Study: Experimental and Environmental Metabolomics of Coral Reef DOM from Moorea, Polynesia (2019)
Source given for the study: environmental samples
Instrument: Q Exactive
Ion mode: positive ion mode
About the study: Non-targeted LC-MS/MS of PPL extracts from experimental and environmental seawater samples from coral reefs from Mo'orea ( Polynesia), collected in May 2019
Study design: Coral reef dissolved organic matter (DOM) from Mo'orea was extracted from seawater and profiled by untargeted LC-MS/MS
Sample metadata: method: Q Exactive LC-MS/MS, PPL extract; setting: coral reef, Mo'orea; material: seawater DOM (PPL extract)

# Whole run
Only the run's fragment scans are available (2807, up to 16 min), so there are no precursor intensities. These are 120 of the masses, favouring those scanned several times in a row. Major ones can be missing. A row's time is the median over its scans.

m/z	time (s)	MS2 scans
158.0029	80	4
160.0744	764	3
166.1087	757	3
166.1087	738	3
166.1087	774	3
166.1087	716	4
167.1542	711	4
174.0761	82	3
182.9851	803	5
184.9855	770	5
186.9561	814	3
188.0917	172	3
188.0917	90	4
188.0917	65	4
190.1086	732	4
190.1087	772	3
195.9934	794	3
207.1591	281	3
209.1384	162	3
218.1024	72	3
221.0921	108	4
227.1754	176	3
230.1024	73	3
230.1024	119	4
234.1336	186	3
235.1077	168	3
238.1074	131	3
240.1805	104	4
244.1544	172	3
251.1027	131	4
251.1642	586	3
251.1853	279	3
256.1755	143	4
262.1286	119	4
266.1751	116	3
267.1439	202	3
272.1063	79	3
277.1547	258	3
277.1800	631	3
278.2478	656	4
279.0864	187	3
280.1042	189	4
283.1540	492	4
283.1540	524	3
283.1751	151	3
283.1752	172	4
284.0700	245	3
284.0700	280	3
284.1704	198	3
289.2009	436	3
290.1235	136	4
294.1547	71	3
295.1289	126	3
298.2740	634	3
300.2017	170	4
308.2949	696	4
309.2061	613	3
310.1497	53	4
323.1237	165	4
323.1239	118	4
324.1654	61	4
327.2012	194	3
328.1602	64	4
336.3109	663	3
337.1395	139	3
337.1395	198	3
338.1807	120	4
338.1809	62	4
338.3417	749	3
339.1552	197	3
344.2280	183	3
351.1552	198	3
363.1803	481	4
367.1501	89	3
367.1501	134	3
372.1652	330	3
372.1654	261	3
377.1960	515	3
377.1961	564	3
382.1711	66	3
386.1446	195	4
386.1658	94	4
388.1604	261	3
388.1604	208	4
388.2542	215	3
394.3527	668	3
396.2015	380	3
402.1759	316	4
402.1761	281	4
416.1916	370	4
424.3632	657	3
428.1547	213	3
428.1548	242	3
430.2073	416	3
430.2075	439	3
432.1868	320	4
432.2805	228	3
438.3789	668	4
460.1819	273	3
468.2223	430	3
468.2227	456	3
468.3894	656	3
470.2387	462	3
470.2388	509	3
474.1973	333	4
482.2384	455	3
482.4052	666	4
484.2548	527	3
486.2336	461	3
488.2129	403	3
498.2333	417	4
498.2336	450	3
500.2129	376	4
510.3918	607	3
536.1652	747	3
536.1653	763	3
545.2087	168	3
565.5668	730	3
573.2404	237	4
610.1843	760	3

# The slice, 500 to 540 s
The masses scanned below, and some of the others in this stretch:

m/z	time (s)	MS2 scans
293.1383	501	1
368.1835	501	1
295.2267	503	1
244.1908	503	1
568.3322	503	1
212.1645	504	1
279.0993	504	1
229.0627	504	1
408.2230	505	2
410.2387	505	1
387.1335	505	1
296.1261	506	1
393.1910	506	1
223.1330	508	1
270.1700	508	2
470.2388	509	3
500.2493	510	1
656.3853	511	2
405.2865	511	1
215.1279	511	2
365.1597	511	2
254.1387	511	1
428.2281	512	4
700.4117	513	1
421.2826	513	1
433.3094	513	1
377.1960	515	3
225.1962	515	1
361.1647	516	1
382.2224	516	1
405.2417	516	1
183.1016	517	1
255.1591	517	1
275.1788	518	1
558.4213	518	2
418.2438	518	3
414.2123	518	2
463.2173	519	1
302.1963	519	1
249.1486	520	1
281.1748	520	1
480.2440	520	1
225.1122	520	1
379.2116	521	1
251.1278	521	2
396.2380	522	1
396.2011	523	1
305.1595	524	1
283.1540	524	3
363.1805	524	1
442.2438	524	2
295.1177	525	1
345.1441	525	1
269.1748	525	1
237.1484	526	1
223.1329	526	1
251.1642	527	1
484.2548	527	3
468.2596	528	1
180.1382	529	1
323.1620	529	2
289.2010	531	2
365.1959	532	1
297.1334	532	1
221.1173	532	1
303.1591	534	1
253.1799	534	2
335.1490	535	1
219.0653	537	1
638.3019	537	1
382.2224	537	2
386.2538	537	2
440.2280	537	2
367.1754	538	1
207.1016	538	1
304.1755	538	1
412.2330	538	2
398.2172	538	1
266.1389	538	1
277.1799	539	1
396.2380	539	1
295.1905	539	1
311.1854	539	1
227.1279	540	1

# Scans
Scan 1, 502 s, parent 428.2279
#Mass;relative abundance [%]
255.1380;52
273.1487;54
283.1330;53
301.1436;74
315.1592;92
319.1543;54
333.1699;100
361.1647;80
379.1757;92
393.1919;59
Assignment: C21H34NO8+; most likely C21H30O8 as [M+NH4]+. No structure assigned.

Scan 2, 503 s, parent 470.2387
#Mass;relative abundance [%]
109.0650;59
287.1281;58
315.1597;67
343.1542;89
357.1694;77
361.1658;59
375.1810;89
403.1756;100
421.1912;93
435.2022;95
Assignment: Composition C23H36NO9+; not identified further.

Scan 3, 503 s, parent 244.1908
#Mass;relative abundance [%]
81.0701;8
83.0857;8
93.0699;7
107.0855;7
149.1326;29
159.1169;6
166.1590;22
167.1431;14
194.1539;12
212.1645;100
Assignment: C13H26NO3+; most likely C13H25NO3 as [M+H]+. No structure assigned.

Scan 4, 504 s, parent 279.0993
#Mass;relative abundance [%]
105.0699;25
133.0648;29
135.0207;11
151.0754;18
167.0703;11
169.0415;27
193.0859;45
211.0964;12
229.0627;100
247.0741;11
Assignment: Best ion formula, uncertain: C12H20ClO5+.

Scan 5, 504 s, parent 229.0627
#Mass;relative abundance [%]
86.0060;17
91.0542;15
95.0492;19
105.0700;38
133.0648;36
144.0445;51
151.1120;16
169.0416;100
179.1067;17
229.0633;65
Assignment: Best ion formula, uncertain: C11H14ClO3+.

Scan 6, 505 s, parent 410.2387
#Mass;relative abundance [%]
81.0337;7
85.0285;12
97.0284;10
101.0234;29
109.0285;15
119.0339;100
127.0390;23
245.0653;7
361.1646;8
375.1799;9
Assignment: C18H36NO9+; most likely C18H32O9 as [M+NH4]+. No structure assigned.

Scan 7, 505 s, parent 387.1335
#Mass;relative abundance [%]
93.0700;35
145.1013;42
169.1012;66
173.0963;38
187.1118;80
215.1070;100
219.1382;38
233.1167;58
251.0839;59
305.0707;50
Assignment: Small ions: 169.1012 C13H13+, 145.1013 C11H13+, 93.0700 C7H9+.

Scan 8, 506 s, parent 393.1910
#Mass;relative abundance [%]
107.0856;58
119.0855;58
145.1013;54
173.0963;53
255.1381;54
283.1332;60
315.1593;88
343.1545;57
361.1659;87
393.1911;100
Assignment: C21H29O7+; most likely C21H28O7 as [M+H]+. No structure assigned.

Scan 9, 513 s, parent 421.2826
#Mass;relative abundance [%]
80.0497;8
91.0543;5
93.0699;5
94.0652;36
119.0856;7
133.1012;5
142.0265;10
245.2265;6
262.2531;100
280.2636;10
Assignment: C20H42N2O5P+; most likely C20H41N2O5P as [M+H]+. No structure assigned. Likely class: Organic phosphoric acids and derivatives.
Candidates for C20H41N2O5P [M+H]+, with the chance of each:
- CCCCCCCCCC=CCCC=CC(O)C(N)COP(=O)(O)OCCN (in silico): 0.16
- something else: 0.84

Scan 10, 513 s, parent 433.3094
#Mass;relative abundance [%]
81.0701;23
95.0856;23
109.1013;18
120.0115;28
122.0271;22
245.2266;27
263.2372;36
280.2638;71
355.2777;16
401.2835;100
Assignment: Formula candidates: C22H45N2O4S+ 0.32. Neutral losses: CH4O to 401.2835. Small ions: 109.1013 C8H13+, 95.0856 C7H11+, 81.0701 C6H9+.

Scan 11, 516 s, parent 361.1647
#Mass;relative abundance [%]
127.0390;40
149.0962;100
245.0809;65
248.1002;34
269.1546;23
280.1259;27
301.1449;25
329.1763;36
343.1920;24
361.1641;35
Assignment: Composition C20H25O6+; not identified further.

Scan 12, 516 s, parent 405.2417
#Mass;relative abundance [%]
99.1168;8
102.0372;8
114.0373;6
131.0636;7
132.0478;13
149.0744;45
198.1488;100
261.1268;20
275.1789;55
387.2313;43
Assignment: C19H37N2O5S+; most likely C19H36N2O5S as [M+H]+. No structure assigned. Likely class: Fatty Acyls.
Candidates for C19H36N2O5S [M+H]+, with the chance of each:
- CCCC(CCC)C(=O)SCCNC(=O)CCNC(=O)C(O)C(C)(C)CO (in silico): 0.05
- CCCCCCCC(=O)N(CCC(=O)NCCS)C(=O)C(O)C(C)(C)CO: 0.04
- CCCCCCCC(=O)SCCNC(=O)CCNC(=O)C(O)C(C)(C)CO (in silico): 0.03
- something else: 0.88

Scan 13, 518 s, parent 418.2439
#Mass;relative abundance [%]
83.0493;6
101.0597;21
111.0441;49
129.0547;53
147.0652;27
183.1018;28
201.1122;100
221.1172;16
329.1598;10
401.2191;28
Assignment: Composition C20H36NO8+; not identified further.

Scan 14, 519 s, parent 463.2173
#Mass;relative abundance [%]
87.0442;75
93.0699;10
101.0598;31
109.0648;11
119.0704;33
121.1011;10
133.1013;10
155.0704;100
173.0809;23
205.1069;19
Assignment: C21H35O11+; most likely C21H34O11 as [M+H]+. No structure assigned. Likely class: Carboxylic acids and derivatives.

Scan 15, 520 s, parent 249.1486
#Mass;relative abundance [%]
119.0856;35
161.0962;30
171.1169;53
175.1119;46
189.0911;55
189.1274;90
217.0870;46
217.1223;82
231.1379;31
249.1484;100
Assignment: Level 3: related to the [M+H]+ ion of a known compound, CC1C(=O)OC2C1CCC1(C)C(=O)C(=O)C(O)C(C)C21, with -O2 (-31.9898 Da). Formula C15H20O3, [M+H]+. The link is tentative.

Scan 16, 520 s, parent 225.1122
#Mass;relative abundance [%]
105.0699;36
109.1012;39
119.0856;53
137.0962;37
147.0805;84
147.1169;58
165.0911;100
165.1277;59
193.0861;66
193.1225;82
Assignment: Composition C12H17O4+; not identified further. A better scan would help confirm this.

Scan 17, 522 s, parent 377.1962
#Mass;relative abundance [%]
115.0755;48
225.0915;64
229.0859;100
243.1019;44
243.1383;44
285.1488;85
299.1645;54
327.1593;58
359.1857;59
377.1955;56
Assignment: Composition C21H29O6+; not identified further.

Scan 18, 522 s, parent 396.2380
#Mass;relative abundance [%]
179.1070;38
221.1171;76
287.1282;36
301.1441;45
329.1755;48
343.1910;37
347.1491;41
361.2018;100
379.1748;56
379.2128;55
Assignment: Composition C21H34NO6+; not identified further.

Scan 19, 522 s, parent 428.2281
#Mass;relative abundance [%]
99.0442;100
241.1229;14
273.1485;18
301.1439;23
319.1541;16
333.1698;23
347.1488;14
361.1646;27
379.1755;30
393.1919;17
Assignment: C21H34NO8+; most likely C21H30O8 as [M+NH4]+. No structure assigned.

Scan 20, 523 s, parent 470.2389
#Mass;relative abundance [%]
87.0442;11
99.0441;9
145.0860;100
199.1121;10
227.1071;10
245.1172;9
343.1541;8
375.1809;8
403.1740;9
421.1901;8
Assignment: C23H36NO9+; most likely C23H32O9 as [M+NH4]+. No structure assigned.

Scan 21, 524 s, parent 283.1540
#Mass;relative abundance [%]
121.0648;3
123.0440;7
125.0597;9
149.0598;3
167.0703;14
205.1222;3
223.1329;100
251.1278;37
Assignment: Composition C15H23O5+; not identified further.

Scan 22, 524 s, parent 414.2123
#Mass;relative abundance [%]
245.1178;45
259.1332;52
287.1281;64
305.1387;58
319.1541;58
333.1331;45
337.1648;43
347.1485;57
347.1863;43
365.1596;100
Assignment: C20H32NO8+; most likely C20H28O8 as [M+NH4]+. No structure assigned.

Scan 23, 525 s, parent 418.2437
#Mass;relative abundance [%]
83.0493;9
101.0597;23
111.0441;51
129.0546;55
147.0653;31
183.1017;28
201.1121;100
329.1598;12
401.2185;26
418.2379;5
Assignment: Composition C20H36NO8+; not identified further.

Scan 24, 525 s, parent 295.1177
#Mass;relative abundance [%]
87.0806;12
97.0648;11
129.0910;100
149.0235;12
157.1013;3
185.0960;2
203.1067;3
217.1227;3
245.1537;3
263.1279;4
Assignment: C15H19O6+; most likely C15H18O6 as [M+H]+. No structure assigned.

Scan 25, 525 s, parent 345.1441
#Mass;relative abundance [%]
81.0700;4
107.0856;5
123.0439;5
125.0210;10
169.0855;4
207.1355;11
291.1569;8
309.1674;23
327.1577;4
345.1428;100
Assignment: Neutral losses: HCl to 309.1674. Small ions: 123.0439 C7H7O2+, 107.0856 C8H11+, 81.0700 C6H9+.

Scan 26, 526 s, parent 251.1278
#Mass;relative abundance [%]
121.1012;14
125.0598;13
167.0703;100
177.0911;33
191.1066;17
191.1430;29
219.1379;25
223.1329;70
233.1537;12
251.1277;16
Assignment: Composition C14H19O4+; not identified further.

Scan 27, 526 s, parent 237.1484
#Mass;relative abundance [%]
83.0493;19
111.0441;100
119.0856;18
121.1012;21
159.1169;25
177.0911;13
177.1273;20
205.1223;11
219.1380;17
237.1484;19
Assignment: Composition C14H21O3+; not identified further.

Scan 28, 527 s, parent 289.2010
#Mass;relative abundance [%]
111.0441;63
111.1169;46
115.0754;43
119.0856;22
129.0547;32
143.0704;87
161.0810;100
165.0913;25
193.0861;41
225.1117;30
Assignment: C15H29O5+; most likely C15H28O5 as [M+H]+. No structure assigned.

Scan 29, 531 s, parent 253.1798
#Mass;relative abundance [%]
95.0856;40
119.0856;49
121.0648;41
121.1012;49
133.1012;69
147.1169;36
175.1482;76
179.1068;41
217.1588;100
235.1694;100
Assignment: C15H25O3+; most likely C15H24O3 as [M+H]+. No structure assigned.

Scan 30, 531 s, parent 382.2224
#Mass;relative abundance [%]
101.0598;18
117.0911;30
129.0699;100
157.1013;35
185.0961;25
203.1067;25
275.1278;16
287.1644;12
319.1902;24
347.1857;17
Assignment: C20H32NO6+; most likely C20H28O6 as [M+NH4]+. No structure assigned.

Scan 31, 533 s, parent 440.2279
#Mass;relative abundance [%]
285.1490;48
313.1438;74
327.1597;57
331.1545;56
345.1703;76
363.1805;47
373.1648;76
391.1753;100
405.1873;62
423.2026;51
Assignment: C22H34NO8+; most likely C22H30O8 as [M+NH4]+. No structure assigned.

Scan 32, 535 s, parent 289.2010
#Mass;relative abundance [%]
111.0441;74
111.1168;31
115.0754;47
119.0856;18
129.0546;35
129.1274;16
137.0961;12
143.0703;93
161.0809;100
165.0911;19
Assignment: C15H29O5+; most likely C15H28O5 as [M+H]+. No structure assigned.
Candidates for C15H28O5 [M+H]+, with the chance of each:
- O=C(O)CCCCCC(=O)OCCCCCCCCO (in silico): 0.09
- COC(=O)CCCCC(=O)OCCCCCCCCO (in silico): 0.06
- something else: 0.85

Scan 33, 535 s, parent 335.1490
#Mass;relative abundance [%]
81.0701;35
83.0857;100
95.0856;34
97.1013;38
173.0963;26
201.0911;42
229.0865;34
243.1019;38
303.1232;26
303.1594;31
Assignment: Best ion formula, uncertain: C18H23O6+.

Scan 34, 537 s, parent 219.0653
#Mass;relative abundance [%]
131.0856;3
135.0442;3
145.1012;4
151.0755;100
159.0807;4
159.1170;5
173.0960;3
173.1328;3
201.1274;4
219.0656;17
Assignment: Best ion formula, uncertain: C12H11O4+.

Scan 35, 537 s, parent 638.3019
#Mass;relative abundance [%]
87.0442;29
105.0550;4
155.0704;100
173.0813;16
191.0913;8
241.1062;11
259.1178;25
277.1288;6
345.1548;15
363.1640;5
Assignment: [M+NH4]+ of C28H44O15, probably CC(O)CC(=O)OC(C)CC(=O)OC(C)CC(=O)OC(C)CC(=O)OC(C)CC(=O)OC(C)CC(=O)OC(C)CC(=O)O. Likely class: Carboxylic acids and derivatives.
Candidates for C28H44O15 [M+NH4]+, with the chance of each:
- CC(O)CC(=O)OC(C)CC(=O)OC(C)CC(=O)OC(C)CC(=O)OC(C)CC(=O)OC(C)CC(=O)OC(C)CC(=O)O: 0.73
- something else: 0.27

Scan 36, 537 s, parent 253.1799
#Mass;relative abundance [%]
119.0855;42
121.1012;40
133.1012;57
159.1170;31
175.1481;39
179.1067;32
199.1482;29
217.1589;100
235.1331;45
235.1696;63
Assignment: Composition C15H25O3+; not identified further.

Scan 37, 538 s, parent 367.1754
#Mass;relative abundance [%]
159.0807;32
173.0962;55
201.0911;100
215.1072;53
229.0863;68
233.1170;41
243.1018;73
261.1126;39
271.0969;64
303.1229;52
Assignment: C19H27O7+; most likely C19H26O7 as [M+H]+. No structure assigned.

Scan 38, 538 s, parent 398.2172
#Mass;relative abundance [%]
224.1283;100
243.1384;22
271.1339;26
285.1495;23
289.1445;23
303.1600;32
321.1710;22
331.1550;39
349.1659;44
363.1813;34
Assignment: Composition C20H32NO7+; not identified further.

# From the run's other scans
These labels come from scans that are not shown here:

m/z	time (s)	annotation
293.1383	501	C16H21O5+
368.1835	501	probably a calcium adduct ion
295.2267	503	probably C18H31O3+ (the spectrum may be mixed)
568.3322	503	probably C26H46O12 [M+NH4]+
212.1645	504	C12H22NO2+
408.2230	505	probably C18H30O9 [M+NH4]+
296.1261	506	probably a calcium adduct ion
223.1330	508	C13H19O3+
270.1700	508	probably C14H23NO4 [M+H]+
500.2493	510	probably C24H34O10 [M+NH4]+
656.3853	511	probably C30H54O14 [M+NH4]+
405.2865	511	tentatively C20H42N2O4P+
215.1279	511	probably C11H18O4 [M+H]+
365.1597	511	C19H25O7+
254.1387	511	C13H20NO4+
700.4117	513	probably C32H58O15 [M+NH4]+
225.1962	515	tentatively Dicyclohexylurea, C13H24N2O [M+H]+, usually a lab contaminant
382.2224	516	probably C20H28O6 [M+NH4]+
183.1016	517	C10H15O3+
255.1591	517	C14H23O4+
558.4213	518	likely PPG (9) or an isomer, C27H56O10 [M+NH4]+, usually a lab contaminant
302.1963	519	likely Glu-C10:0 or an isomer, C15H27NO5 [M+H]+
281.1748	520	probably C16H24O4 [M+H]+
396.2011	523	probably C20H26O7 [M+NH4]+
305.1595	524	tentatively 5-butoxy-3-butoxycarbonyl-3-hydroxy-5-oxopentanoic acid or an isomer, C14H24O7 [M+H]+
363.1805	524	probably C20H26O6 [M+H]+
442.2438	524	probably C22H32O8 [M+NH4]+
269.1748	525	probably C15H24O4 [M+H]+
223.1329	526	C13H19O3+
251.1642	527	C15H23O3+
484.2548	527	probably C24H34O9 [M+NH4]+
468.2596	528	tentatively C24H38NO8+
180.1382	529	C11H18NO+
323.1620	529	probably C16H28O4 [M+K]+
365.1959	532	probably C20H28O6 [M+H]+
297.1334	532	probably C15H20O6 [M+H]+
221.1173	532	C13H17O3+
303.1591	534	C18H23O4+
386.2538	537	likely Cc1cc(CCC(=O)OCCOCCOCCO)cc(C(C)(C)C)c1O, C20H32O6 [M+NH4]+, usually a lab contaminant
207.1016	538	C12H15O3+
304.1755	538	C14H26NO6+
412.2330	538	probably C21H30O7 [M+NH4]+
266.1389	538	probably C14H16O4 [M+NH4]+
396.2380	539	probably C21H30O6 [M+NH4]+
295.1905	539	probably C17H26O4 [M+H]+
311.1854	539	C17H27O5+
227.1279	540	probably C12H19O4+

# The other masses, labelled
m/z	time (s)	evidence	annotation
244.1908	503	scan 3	probably C13H25NO3 [M+H]+
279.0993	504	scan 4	tentatively C12H20ClO5+
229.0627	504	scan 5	tentatively C11H14ClO3+
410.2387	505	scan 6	probably C18H32O9 [M+NH4]+
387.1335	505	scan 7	unassigned
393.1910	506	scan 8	probably C21H28O7 [M+H]+
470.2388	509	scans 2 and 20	probably C23H32O9 [M+NH4]+
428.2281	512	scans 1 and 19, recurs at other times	probably C21H30O8 [M+NH4]+ (perhaps background, or a peak's tail)
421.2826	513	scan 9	probably C20H41N2O5P [M+H]+
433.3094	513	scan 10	unassigned
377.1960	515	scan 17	C21H29O6+
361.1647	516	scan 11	C20H25O6+
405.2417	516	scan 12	probably C19H36N2O5S [M+H]+
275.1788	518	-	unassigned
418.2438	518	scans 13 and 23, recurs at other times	C20H36NO8+ (perhaps background, or a peak's tail)
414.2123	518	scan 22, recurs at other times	probably C20H28O8 [M+NH4]+ (perhaps background, or a peak's tail)
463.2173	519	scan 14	probably C21H34O11 [M+H]+
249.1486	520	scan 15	probably C15H20O3 [M+H]+
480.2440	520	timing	probably [M+NH4]+ of the molecule that gives 463.2173 (C21H34O11)
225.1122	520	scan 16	probably C12H17O4+
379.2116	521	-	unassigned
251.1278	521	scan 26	C14H19O4+
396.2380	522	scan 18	C21H34NO6+
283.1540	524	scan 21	C15H23O5+
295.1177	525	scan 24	probably C15H18O6 [M+H]+
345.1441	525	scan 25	unassigned
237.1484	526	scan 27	C14H21O3+
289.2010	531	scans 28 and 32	probably C15H28O5 [M+H]+
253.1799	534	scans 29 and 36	probably C15H24O3 [M+H]+
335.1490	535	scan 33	tentatively C18H23O6+
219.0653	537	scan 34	tentatively C12H11O4+
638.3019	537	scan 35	likely CC(O)CC(=O)OC(C)CC(=O)OC(C)CC(=O)OC(C)CC(=O)OC(C)CC(=O)OC(C)CC(=O)OC(C)CC(=O)O, C28H44O15 [M+NH4]+, usually a lab contaminant
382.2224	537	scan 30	probably C20H28O6 [M+NH4]+
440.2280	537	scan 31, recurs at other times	probably C22H30O8 [M+NH4]+ (perhaps background, or a peak's tail)
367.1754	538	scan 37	probably C19H26O7 [M+H]+
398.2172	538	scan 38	C20H32NO7+
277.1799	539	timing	probably [M+H-H2O]+ of the molecule that gives 295.1905 (C17H26O4)

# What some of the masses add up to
- At 519 s, 2 masses probably come from one molecule, C21H34O11: 463.2173 [M+H]+ and 480.2440 [M+NH4]+.
- At 539 s, 2 masses probably come from one molecule, C17H26O4: 295.1905 [M+H]+ and 277.1799 [M+H-H2O]+.